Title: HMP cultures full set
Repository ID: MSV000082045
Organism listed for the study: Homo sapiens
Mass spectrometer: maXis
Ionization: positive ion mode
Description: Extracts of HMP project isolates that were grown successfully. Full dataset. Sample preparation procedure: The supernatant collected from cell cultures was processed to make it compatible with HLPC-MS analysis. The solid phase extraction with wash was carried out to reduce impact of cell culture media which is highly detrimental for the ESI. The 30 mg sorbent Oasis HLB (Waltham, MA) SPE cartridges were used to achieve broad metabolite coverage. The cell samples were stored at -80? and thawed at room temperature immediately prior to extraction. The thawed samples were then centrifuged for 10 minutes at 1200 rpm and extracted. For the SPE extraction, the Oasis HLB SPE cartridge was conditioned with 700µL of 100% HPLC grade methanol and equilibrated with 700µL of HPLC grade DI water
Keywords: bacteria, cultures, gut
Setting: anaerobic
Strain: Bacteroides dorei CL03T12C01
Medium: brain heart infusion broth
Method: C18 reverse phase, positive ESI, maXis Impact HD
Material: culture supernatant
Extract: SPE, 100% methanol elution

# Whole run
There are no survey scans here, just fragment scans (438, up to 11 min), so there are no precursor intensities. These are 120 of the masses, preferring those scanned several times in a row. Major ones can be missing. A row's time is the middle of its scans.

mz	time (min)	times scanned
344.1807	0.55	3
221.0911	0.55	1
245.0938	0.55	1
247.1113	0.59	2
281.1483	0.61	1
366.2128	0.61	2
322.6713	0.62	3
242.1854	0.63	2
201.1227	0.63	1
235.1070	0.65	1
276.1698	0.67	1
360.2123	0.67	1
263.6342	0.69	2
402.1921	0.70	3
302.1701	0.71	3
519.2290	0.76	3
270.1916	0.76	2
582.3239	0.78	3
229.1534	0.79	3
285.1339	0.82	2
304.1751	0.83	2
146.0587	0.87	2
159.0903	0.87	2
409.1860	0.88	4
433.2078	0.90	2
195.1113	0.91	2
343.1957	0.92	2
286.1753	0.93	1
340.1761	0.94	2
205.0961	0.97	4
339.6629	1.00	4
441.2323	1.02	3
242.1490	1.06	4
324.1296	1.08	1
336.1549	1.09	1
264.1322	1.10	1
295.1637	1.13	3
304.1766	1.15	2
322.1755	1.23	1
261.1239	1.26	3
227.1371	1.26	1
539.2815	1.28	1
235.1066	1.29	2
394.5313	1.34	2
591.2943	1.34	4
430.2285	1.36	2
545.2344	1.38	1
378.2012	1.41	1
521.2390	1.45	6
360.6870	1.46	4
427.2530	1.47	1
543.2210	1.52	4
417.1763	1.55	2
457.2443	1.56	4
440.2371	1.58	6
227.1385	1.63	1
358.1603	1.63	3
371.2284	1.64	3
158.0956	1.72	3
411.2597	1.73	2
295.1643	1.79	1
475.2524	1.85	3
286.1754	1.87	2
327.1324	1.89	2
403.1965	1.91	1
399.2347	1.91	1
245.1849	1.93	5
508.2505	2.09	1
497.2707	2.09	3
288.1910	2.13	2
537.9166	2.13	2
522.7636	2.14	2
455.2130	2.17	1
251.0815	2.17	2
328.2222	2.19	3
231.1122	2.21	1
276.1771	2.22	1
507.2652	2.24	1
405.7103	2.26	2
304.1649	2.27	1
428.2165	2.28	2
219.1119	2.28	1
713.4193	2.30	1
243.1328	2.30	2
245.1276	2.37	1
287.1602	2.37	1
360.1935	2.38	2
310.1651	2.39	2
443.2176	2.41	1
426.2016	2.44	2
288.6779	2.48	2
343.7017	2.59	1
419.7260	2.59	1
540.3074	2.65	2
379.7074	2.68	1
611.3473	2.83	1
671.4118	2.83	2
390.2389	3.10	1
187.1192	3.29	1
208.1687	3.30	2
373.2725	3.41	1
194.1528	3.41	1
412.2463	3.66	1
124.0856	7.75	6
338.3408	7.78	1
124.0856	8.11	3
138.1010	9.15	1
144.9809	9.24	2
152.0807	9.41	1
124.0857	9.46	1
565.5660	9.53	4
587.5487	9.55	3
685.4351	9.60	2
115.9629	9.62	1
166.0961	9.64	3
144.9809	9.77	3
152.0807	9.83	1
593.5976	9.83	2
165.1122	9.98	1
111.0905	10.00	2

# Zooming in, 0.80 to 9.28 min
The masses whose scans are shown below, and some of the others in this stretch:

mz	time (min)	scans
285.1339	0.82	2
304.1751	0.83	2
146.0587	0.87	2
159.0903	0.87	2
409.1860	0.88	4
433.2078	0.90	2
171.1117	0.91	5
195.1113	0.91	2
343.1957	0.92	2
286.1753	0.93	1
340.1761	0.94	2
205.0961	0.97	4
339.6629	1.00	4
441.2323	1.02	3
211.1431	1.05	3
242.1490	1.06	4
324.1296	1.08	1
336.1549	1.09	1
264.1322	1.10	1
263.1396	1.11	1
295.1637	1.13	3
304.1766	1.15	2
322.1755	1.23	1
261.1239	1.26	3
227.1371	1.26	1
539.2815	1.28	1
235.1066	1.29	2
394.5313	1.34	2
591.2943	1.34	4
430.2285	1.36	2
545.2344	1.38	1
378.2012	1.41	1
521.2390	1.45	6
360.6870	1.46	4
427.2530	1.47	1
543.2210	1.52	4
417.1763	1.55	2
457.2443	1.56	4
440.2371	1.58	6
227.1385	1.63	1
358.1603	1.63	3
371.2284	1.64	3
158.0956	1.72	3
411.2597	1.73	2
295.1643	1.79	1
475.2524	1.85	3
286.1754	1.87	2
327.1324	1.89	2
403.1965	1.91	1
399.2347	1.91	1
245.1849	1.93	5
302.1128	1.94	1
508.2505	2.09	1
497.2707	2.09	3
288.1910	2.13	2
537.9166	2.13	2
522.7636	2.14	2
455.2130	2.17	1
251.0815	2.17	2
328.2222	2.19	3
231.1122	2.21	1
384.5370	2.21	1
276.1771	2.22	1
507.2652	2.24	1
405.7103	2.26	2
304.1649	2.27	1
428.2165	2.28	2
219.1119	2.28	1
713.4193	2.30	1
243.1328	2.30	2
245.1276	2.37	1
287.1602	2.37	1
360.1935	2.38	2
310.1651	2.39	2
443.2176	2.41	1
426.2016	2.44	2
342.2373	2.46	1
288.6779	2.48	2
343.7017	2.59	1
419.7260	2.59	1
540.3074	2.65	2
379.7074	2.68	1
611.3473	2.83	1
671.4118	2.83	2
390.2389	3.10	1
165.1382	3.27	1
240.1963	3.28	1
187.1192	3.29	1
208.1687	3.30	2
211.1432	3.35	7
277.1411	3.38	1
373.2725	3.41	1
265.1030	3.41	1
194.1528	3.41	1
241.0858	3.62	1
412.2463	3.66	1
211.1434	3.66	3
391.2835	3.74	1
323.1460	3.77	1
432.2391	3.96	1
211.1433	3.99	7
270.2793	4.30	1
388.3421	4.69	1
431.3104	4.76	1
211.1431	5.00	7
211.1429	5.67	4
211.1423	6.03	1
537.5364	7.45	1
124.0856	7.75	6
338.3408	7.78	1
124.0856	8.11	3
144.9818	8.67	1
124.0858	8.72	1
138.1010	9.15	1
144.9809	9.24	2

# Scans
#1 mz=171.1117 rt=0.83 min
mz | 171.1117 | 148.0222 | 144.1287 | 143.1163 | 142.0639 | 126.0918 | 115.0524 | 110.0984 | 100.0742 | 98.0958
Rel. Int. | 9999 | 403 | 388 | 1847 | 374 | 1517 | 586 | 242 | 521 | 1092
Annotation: Ion C8H15N2O2+, likely [M+H]+ of C8H14N2O2; structure open. A better scan would help confirm this. Estimated probability 0.91.
Peak assignments:
- 98.0958 C6H12N+ (C2H3NO2 lost)
- 100.0742 C5H10NO+ (C3H5NO lost)
- 126.0918 C7H12NO+ (CH3NO lost)
- 143.1163 C7H15N2O+ (CO lost)
- 171.1117 C8H15N2O2+ precursor
Ranked candidates for C8H14N2O2 [M+H]+:
- 3-(2-methylpropyl)piperazine-2,5-dione, CC(C)CC1NC(=O)CNC1=O, p=0.24
- CCC(C)C1NC(=O)CNC1=O, p=0.09
- 2-methyl-5-propan-2-yl-2,5-dihydropyrazine-3,6-diol, CC1N=C(O)C(C(C)C)N=C1O, p=0.06
- none of these, p=0.61

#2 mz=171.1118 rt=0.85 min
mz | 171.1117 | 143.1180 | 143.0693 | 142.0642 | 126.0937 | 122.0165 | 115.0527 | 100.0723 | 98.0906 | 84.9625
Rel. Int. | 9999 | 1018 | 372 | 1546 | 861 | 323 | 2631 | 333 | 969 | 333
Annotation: The ion is C8H15N2O2+. A better scan would help confirm this.

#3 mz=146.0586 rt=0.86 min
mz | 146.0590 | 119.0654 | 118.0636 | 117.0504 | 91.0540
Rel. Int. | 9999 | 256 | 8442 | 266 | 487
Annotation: The ion is C9H8NO+. Estimated probability 1.00.
Peak assignments:
- 91.0540 C7H7+ (C2HNO lost)
- 118.0636 C8H8N+ (CO lost)
- 146.0590 C9H8NO+ precursor

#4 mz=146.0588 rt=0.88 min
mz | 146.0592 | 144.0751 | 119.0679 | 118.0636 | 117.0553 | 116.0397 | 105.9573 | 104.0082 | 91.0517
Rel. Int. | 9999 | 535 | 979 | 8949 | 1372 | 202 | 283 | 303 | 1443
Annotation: Ion formula probably C9H8NO+. A better scan would help confirm this. Estimated probability 0.74.
Peak assignments:
- 118.0636 C8H8N+ (CO lost)
- 146.0592 C9H8NO+ precursor

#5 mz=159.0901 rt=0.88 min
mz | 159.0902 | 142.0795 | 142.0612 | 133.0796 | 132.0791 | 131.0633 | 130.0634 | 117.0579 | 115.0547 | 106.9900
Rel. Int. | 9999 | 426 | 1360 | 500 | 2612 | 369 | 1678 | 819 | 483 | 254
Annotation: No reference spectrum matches. Formula: undetermined. Mass differences fit HCN to 132.0791. By mass alone: 115.0547 C9H7+.

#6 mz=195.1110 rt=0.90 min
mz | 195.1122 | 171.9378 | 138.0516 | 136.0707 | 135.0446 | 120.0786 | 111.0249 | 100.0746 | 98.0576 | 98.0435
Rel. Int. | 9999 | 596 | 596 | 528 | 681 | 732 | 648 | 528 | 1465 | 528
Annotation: The ion at 98.0576 would be the monomer if this is a proton-bound dimer. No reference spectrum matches. Formula: undetermined. Mass differences fit C2H5NO2 to 120.0786.

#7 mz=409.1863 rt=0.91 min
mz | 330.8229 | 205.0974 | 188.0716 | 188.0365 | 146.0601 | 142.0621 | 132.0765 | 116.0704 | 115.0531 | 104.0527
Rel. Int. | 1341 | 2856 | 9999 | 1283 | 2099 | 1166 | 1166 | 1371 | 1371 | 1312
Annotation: Ion C22H25N4O4+, likely [M+H]+ of C22H24N4O4; structure open.

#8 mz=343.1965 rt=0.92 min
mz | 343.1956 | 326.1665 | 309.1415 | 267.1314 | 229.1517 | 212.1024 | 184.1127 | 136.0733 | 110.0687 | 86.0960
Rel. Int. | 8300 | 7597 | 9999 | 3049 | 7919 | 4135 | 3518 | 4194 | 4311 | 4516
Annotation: Ion formula probably C15H27N4O5+. A better scan would help confirm this.

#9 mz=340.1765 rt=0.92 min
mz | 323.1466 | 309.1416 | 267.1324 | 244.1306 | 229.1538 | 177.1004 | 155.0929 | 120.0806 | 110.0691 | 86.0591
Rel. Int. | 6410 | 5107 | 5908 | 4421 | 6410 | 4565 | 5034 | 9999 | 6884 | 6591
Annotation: [M+H]+ of C18H21N5O2; best candidate, uncertain: Alogliptin, Cn1c(=O)cc(N2CCCC(N)C2)n(Cc2ccccc2C#N)c1=O.

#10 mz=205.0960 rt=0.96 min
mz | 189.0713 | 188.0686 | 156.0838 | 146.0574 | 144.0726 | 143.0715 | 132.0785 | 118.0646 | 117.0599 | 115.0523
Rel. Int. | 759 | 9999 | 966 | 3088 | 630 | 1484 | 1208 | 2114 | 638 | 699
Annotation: Ion C11H13N2O2+, likely [M+H]+ of C11H12N2O2; structure open. A better scan would help confirm this. Estimated probability 0.89.
Peak assignments:
- 118.0646 C8H8N+ (C3H5NO2 lost)
- 143.0715 C10H9N+•
- 188.0686 C11H10NO2+ (NH3 lost)
Ranked candidates for C11H12N2O2 [M+H]+:
- Tryptophan, NC(Cc1c[nH]c2ccccc12)C(=O)O, p=0.23
- 2-(1H-indol-3-ylmethylamino)acetic acid, O=C(O)CNCc1c[nH]c2ccccc12, p=0.10
- none of these, p=0.67

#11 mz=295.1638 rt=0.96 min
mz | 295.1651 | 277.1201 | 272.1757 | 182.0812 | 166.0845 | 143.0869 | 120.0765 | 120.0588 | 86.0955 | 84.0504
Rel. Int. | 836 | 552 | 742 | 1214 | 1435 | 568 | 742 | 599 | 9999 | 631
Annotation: Tentatively H-Leu-Tyr-OH, CC(C)CC(N)C(=O)NC(Cc1ccc(O)cc1)C(=O)O or a related isomer (C15H22N2O4, [M+H]+). Estimated probability 0.58.
Peak assignments:
- 86.0955 C5H12N+
- 166.0845 C9H12NO2+
- 182.0812 C9H12NO3+
Ranked candidates for C15H22N2O4 [M+H]+:
- H-Leu-Tyr-OH, CC(C)CC(N)C(=O)NC(Cc1ccc(O)cc1)C(=O)O, p=0.21
- Ile-Tyr, CCC(C)C(N)C(=O)NC(Cc1ccc(O)cc1)C(=O)O, p=0.08
- none of these, p=0.71

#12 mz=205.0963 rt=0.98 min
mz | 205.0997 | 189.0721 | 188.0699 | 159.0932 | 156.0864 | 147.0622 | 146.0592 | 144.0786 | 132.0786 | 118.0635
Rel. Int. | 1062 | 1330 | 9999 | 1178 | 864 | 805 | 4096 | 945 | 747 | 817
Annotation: Likely Tryptophan, NC(Cc1c[nH]c2ccccc12)C(=O)O (C11H12N2O2, [M+H]+). A better scan would help confirm this. Estimated probability 0.87.
Peak assignments:
- 146.0592 C9H8NO+ (C2H5NO lost)
- 188.0699 C11H10NO2+ (NH3 lost)
Ranked candidates for C11H12N2O2 [M+H]+:
- Tryptophan, NC(Cc1c[nH]c2ccccc12)C(=O)O, p=0.87
- none of these, p=0.13

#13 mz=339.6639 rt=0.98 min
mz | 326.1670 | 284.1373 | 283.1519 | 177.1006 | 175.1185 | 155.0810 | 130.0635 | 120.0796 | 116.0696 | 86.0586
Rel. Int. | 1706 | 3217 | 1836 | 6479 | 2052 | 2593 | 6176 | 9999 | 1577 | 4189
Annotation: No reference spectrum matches. Formula: undetermined. By mass alone: 116.0696 C5H10NO2+, 86.0586 C4H8NO+.

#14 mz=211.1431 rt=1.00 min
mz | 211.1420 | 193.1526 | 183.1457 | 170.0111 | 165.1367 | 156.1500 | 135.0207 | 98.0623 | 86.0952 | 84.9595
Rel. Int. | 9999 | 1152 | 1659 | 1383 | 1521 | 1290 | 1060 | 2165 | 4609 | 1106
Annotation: Ion formula probably C11H19N2O2+.

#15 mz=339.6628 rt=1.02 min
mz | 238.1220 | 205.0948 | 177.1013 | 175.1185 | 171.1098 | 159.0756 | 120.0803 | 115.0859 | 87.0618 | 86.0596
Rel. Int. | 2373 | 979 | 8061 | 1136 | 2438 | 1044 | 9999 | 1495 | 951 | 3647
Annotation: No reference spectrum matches. Formula: undetermined. By mass alone: 120.0803 C8H10N+, 115.0859 C5H11N2O+, 86.0596 C4H8NO+. Often a marker: 120.0803 (phenylalanine immonium); isomers are possible.

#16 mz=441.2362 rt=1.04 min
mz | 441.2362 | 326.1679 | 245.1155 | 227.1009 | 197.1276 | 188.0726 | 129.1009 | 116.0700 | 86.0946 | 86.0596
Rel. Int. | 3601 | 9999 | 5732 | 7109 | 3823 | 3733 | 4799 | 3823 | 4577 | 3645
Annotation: Ion C20H33N4O7+, likely [M+H]+ of C20H32N4O7; structure open. A better scan would help confirm this. Estimated probability 0.83.
Peak assignments:
- 86.0596 C4H8NO+
- 116.0700 C5H10NO2+
- 129.1009 C6H13N2O+
- 197.1276 C10H17N2O2+
- 227.1009 C10H15N2O4+
- 245.1155 C15H17O3+
- 326.1679 C15H24N3O5+
- 441.2362 C20H33N4O7+ precursor

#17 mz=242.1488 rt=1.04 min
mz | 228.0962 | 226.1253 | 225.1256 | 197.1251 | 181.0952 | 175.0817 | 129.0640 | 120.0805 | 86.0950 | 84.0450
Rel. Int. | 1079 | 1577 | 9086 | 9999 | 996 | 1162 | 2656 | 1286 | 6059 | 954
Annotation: The ion is C11H20N3O3+. A better scan would help confirm this. Some main peaks are unassigned, so the spectrum may be mixed.

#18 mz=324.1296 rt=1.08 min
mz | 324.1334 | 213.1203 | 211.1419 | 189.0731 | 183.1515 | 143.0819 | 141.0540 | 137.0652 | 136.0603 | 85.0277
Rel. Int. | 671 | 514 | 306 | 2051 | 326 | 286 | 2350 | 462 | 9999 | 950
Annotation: Ion C13H18N5O5+, likely [M+H]+ of C13H17N5O5; structure open. Estimated probability 0.95.
Peak assignments:
- 85.0277 C4H5O2+
- 141.0540 C7H9O3+
Ranked candidates for C13H17N5O5 [M+H]+:
- CCC(=O)OC1C(O)C(CO)OC1n1cnc2c(N)ncnc21, p=0.23
- CCOC1OC2C(CO)OC(n3cnc4c(N)ncnc43)C2O1, p=0.12
- CCC(=O)OC1C(CO)OC(n2cnc3c(N)ncnc32)C1O, p=0.03
- none of these, p=0.62

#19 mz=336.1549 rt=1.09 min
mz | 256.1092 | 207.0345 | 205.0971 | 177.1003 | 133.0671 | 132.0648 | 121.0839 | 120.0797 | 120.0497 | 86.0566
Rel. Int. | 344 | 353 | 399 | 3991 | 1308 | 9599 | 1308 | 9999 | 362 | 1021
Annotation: Ion C16H22N3O5+, likely [M+H]+ of C16H21N3O5; structure open. Estimated probability 0.95.
Peak assignments:
- 120.0797 C8H10N+
- 132.0648 C5H10NO3+
Ranked candidates for C16H21N3O5 [M+H]+:
- NCC(=O)NC(Cc1ccccc1)C(=O)N1CC(O)CC1C(=O)O (in silico), p=0.13
- NC(Cc1ccccc1)C(=O)NCC(=O)N1CC(O)CC1C(=O)O (in silico), p=0.08
- none of these, p=0.79

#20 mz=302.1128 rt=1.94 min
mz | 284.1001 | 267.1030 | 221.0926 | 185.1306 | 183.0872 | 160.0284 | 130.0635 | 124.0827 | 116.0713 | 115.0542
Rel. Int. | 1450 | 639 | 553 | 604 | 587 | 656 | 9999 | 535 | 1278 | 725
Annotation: Ion C15H16N3O4+, likely [M+H]+ of C15H15N3O4; structure open. Estimated probability 0.90.
Peak assignments:
- 115.0542 C9H7+
- 116.0713 C5H10NO2+
- 130.0635 C9H8N+
- 221.0926 C11H13N2O3+ (C4H3NO lost)
- 284.1001 C15H14N3O3+ (H2O lost)

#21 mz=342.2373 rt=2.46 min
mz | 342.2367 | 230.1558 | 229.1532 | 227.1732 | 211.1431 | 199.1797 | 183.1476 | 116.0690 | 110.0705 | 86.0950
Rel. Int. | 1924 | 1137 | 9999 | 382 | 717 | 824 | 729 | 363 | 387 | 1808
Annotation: Ion C17H32N3O4+, likely [M+H]+ of C17H31N3O4; structure open. Estimated probability 0.74.
Peak assignments:
- 86.0950 C5H12N+
- 183.1476 C10H19N2O+
- 199.1797 C11H23N2O+
- 211.1431 C11H19N2O2+
- 229.1532 C11H21N2O3+
- 342.2367 C17H32N3O4+ precursor
Ranked candidates for C17H31N3O4 [M+H]+:
- diprotin A, CCC(C)C(N)C(=O)N1CCCC1C(=O)NC(C(=O)O)C(C)CC, p=0.19
- Leu-Pro-Ile, CCC(C)C(NC(=O)C1CCCN1C(=O)C(N)CC(C)C)C(=O)O, p=0.05
- Ile-Pro-Leu, CCC(C)C(N)C(=O)N1CCCC1C(=O)NC(CC(C)C)C(=O)O, p=0.04
- none of these, p=0.72

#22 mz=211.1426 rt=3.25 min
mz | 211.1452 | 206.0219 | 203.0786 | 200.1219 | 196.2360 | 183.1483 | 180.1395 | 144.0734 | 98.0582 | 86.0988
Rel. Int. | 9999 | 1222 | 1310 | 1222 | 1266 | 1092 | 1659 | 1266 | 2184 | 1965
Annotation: The ion is C11H19N2O2+. A better scan would help confirm this.

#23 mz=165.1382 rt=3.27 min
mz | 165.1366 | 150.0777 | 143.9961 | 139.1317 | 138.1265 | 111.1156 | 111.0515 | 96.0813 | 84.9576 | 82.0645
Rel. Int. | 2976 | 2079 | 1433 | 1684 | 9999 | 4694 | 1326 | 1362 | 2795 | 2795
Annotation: Ion C10H17N2+, likely [M+H]+ of C10H16N2; structure open. Estimated probability 0.84.
Peak assignments:
- 82.0645 C5H8N+ (C5H9N lost)
- 96.0813 C6H10N+ (C4H7N lost)
- 111.1156 C8H15+ (C2H2N2 lost)
- 138.1265 C9H16N+ (HCN lost)
- 165.1366 C10H17N2+ precursor

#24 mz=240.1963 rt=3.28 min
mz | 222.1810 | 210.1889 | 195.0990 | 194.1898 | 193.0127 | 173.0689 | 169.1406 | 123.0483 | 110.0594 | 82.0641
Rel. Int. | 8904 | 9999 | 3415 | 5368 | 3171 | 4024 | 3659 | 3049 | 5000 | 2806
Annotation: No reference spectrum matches. Formula: undetermined. Mass differences fit CH2O2 to 194.1898.

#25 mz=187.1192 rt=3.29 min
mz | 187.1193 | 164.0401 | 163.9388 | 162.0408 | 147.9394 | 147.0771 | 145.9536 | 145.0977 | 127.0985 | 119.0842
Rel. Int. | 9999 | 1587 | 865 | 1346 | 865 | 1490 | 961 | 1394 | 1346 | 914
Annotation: Appears at about the same time as scan 23, and together they fit one molecule, C10H16N2, as [M+H]+ there and [M+Na]+ here. The ion is then C10H16N2Na+.

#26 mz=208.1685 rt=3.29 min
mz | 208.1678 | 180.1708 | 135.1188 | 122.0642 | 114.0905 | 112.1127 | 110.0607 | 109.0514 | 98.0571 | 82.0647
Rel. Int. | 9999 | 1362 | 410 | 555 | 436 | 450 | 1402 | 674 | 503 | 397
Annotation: Ion formula probably C13H22NO+. A better scan would help confirm this.

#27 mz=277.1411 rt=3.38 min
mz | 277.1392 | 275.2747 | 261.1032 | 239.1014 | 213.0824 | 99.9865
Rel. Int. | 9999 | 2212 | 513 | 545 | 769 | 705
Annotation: Ion formula probably C14H22NaO4+.

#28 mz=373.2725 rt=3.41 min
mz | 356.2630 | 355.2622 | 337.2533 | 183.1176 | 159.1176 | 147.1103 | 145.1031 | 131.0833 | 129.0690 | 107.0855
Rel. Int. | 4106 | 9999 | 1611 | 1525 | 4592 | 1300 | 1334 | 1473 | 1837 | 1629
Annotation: Ion C24H37O3+, likely [M+H-2H2O]+ of C24H40O5; structure open. Estimated probability 0.84.
Peak assignments:
- 107.0855 C8H11+
- 129.0690 C10H9+
- 159.1176 C12H15+
- 183.1176 C14H15+
- 337.2533 C24H33O+ (2 H2O lost)
- 355.2622 C24H35O2+ (H2O lost)

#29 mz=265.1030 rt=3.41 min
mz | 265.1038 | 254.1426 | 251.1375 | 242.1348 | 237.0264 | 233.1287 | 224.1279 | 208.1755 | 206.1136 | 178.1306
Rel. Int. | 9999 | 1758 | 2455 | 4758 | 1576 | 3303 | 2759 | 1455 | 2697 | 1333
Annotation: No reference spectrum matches. Formula: undetermined.

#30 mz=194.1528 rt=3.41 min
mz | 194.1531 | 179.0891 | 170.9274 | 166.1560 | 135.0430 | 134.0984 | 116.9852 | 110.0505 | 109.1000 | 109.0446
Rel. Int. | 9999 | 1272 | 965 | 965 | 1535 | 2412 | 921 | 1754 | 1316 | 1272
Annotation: Ion formula probably C12H20NO+. May be an in-source fragment.

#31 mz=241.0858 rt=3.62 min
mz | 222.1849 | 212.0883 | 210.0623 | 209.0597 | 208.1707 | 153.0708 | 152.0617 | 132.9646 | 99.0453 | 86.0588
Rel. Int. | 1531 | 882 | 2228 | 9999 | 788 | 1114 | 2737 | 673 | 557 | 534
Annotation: The ion is C15H13O3+. A better scan would help confirm this. Estimated probability 0.96.
Peak assignments:
- 152.0617 C12H8+•
- 209.0597 C14H9O2+ (CH4O lost)

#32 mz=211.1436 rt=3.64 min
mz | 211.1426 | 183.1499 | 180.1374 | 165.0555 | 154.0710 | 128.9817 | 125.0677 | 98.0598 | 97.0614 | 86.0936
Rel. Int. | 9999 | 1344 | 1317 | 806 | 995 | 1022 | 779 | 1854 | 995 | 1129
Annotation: Tentatively Cyclo(proline-leucine), CC(C)CC1NC(=O)C2CCCN2C1=O or a related isomer (C11H18N2O2, [M+H]+).

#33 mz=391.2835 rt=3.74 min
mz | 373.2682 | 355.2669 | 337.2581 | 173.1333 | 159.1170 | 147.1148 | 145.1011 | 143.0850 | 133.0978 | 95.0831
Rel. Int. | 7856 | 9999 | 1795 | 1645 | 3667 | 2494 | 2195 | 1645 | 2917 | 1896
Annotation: The ion is C24H39O4+.

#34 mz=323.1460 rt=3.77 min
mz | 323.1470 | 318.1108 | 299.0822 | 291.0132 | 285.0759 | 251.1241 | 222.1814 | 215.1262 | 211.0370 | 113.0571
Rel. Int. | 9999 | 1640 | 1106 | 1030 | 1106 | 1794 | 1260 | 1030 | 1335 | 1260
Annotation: Ion formula probably C15H24NaO6+. Another ion of the same compound would help confirm this.

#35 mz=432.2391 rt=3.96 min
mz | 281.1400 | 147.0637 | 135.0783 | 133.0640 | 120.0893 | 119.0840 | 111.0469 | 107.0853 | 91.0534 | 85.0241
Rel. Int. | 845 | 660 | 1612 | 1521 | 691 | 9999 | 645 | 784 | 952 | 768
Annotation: Ion formula probably C24H34NO6+. Estimated probability 0.82.
Peak assignments:
- 91.0534 C7H7+
- 107.0853 C8H11+
- 119.0840 C9H11+
- 133.0640 C9H9O+
- 147.0637 C6H11O4+

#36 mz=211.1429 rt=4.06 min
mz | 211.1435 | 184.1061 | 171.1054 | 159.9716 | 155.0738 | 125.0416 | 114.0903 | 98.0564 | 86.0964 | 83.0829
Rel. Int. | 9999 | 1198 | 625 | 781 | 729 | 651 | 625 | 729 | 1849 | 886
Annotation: Tentatively Cyclo(proline-leucine), CC(C)CC1NC(=O)C2CCCN2C1=O or a related isomer (C11H18N2O2, [M+H]+).

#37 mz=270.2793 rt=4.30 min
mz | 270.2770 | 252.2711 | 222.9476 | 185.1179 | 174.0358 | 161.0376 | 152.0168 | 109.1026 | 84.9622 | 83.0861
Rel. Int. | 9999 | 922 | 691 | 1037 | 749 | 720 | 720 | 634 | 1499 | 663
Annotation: Ion formula probably C17H36NO+.

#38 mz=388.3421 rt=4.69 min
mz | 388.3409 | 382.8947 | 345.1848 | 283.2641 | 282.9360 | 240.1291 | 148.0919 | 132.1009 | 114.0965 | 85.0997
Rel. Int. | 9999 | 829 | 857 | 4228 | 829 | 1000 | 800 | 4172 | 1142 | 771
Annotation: Ion formula probably C22H46NO4+.

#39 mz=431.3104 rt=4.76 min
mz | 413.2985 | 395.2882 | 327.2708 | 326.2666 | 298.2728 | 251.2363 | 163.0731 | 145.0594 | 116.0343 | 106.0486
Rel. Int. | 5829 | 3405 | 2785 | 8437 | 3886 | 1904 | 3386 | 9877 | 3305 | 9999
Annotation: Ion C22H43N2O6+, likely [M+H]+ of C22H42N2O6; structure open. Estimated probability 0.96.
Peak assignments:
- 106.0486 C3H8NO3+
- 116.0343 C4H6NO3+
- 145.0594 C5H9N2O3+
- 251.2363 C17H31O+
- 298.2728 C18H36NO2+
- 326.2666 C19H36NO3+
- 395.2882 C22H39N2O4+ (2 H2O lost)
- 413.2985 C22H41N2O5+ (H2O lost)
Ranked candidates for C22H42N2O6 [M+H]+:
- N-3-hydroxy-13-methyl-hexadecanoyl glycyl-serine, CC(C)CCCCCCCCCCCC(O)CC(=O)NCC(=O)NC(CO)C(=O)O, p=0.46
- CCCCCCCCCCCCCCC(O)CC(=O)NCC(=O)NC(CO)C(=O)O (in silico), p=0.04
- none of these, p=0.50

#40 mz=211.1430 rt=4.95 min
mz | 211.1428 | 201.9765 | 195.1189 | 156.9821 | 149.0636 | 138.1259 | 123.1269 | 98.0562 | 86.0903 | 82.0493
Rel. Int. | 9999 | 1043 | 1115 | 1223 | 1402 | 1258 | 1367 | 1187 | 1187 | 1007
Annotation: The ion is C11H19N2O2+. A better scan would help confirm this.

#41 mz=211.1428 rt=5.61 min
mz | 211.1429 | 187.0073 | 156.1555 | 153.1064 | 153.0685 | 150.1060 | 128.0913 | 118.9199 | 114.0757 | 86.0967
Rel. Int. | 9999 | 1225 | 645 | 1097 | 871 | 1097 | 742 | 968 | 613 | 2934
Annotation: The ion is C11H19N2O2+. A better scan would help confirm this.

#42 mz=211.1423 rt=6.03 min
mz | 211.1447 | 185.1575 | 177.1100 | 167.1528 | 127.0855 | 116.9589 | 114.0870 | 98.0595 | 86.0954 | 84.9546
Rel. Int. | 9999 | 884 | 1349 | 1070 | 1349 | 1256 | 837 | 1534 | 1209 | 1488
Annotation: The ion is C11H19N2O2+. A better scan would help confirm this.

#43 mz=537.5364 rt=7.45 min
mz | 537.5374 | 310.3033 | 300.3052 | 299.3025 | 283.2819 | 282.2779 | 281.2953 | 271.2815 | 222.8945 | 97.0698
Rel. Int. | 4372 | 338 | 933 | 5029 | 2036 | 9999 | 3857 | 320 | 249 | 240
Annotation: Tentatively N-[2-(hexadecanoylamino)ethyl]hexadecanamide, CCCCCCCCCCCCCCCC(=O)NCCNC(=O)CCCCCCCCCCCCCCC or a related isomer (C34H68N2O2, [M+H]+). Estimated probability 0.66.
Peak assignments:
- 281.2953 C18H37N2+
- 282.2779 C18H36NO+
- 299.3025 C18H39N2O+
- 537.5374 C34H69N2O2+ precursor

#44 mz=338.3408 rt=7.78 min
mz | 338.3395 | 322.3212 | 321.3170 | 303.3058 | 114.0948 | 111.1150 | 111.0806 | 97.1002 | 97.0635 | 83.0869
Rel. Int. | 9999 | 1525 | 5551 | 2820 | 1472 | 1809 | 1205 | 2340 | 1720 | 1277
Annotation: The ion is C22H44NO+. A better scan would help confirm this.

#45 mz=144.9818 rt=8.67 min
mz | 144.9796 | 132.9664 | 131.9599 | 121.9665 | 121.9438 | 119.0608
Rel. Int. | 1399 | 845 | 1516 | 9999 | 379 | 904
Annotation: Ion formula probably C2H7ClO3P+. Some main peaks are unassigned, so the spectrum may be mixed.

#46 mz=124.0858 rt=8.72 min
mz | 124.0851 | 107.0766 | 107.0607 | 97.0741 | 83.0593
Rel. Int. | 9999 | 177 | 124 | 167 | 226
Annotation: Ion formula probably C6H10N3+. A better scan would help confirm this. Estimated probability 0.65.
Peak assignments:
- 83.0593 C4H7N2+ (C2H3N lost)
- 107.0607 C6H7N2+ (NH3 lost)
- 124.0851 C6H10N3+ precursor

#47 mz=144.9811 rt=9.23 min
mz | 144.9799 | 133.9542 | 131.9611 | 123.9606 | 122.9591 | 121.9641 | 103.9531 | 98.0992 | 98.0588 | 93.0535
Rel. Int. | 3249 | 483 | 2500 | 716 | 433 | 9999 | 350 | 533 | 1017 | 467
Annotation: Likely inorganic or metal-containing ion. Estimated probability 0.80.

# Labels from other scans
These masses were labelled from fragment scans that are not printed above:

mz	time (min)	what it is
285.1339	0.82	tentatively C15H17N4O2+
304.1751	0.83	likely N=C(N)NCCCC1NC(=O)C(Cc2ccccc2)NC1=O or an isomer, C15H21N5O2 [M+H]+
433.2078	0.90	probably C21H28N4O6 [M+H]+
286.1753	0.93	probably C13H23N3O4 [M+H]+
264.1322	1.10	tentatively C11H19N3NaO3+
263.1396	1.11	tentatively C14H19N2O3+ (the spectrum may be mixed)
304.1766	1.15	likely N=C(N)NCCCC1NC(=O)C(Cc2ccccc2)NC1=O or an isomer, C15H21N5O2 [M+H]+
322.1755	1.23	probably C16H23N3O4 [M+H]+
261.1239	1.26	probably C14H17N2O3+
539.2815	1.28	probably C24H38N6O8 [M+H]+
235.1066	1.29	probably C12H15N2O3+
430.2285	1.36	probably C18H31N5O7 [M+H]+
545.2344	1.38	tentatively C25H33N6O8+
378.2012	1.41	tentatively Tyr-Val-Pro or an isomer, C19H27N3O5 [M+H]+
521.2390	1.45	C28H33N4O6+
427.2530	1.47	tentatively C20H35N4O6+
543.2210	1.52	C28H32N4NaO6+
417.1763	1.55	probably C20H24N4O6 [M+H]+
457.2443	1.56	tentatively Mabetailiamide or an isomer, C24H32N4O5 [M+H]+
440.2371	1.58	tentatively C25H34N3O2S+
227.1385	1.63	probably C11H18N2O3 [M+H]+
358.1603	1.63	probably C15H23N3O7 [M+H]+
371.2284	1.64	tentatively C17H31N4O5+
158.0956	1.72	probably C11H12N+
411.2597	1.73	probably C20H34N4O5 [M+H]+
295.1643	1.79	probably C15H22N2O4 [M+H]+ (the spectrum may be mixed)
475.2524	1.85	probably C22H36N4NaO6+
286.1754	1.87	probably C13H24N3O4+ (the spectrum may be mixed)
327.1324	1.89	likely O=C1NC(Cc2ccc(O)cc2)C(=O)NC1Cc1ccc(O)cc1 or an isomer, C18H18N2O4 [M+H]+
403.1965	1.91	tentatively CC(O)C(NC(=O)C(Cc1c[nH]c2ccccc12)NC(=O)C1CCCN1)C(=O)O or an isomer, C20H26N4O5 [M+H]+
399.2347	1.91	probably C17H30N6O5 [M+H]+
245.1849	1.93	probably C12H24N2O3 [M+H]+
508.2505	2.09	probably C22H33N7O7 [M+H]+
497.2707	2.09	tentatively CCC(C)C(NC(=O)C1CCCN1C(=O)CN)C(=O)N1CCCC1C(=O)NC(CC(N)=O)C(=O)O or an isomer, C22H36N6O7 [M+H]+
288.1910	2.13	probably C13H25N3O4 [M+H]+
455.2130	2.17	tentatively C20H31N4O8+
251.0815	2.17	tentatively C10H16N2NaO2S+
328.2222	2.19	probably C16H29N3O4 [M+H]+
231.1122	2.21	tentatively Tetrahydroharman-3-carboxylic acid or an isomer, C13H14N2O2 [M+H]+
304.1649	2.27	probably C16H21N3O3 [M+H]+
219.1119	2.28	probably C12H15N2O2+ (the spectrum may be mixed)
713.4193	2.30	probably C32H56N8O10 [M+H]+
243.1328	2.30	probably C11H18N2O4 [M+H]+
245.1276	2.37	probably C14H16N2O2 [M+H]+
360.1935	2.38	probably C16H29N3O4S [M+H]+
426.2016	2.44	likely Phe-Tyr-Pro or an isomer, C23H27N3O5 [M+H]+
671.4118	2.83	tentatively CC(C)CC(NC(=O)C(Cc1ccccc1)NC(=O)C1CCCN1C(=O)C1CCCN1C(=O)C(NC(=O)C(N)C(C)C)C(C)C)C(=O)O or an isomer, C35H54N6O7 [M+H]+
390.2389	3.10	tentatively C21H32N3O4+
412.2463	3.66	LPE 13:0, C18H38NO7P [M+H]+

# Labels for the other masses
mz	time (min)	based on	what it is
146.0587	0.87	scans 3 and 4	C9H8NO+
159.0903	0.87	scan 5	unlabelled
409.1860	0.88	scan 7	probably C22H24N4O4 [M+H]+
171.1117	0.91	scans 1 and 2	probably C8H14N2O2 [M+H]+
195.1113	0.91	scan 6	unlabelled
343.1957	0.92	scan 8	tentatively C15H27N4O5+
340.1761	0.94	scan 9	tentatively Alogliptin, C18H21N5O2 [M+H]+
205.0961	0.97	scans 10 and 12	likely Tryptophan, C11H12N2O2 [M+H]+
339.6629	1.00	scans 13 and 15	unlabelled
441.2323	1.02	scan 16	probably C20H32N4O7 [M+H]+
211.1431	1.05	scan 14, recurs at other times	tentatively C11H19N2O2+ (perhaps background, or a peak's tail)
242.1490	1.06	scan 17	probably C11H20N3O3+ (the spectrum may be mixed)
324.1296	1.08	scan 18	probably C13H17N5O5 [M+H]+
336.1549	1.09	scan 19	probably C16H21N3O5 [M+H]+
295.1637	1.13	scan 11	tentatively H-Leu-Tyr-OH or an isomer, C15H22N2O4 [M+H]+
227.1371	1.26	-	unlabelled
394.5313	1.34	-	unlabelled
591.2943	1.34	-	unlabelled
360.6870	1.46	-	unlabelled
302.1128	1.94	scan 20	probably C15H15N3O4 [M+H]+
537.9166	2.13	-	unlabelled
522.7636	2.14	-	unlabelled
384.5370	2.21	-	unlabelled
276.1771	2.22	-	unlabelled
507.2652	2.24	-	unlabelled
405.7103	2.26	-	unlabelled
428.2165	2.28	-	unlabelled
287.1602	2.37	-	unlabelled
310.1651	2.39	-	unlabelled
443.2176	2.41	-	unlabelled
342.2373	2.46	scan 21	probably C17H31N3O4 [M+H]+
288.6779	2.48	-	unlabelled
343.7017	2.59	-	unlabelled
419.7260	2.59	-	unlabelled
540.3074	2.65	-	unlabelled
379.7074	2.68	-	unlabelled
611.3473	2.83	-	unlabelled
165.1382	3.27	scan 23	probably C10H16N2 [M+H]+
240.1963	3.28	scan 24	unlabelled
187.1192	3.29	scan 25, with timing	probably [M+Na]+ of the molecule that gives 165.1382 (C10H16N2)
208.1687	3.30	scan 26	tentatively C13H22NO+
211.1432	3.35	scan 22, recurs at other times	probably C11H19N2O2+ (perhaps background, or a peak's tail)
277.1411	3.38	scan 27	tentatively C14H22NaO4+
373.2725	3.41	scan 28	probably C24H40O5 [M+H-2H2O]+
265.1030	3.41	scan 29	unlabelled
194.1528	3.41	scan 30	tentatively C12H20NO+
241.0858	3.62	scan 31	probably C15H13O3+
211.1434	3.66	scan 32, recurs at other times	tentatively Cyclo(proline-leucine) or an isomer, C11H18N2O2 [M+H]+ (perhaps background, or a peak's tail)
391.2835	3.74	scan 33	probably C24H39O4+
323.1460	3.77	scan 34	tentatively C15H24NaO6+
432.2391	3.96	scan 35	tentatively C24H34NO6+
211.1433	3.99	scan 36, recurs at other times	tentatively Cyclo(proline-leucine) or an isomer, C11H18N2O2 [M+H]+ (perhaps background, or a peak's tail)
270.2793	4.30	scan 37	tentatively C17H36NO+
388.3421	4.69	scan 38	tentatively C22H46NO4+
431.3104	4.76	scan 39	probably C22H42N2O6 [M+H]+
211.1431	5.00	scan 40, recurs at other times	probably C11H19N2O2+ (perhaps background, or a peak's tail)
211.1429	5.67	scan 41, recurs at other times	probably C11H19N2O2+ (perhaps background, or a peak's tail)
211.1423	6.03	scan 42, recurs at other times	probably C11H19N2O2+ (perhaps background, or a peak's tail)
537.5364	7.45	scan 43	tentatively N-[2-(hexadecanoylamino)ethyl]hexadecanamide or an isomer, C34H68N2O2 [M+H]+, usually a lab contaminant
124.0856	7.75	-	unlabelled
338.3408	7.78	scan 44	probably C22H44NO+
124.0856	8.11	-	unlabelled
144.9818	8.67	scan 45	tentatively C2H7ClO3P+ (the spectrum may be mixed)
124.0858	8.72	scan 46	tentatively C6H10N3+
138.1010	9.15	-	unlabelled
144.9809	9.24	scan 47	probably an inorganic or metal-containing ion

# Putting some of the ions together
- At 3.27 min, 2 masses probably come from one molecule, C10H16N2: 165.1382 [M+H]+ and 187.1192 [M+Na]+.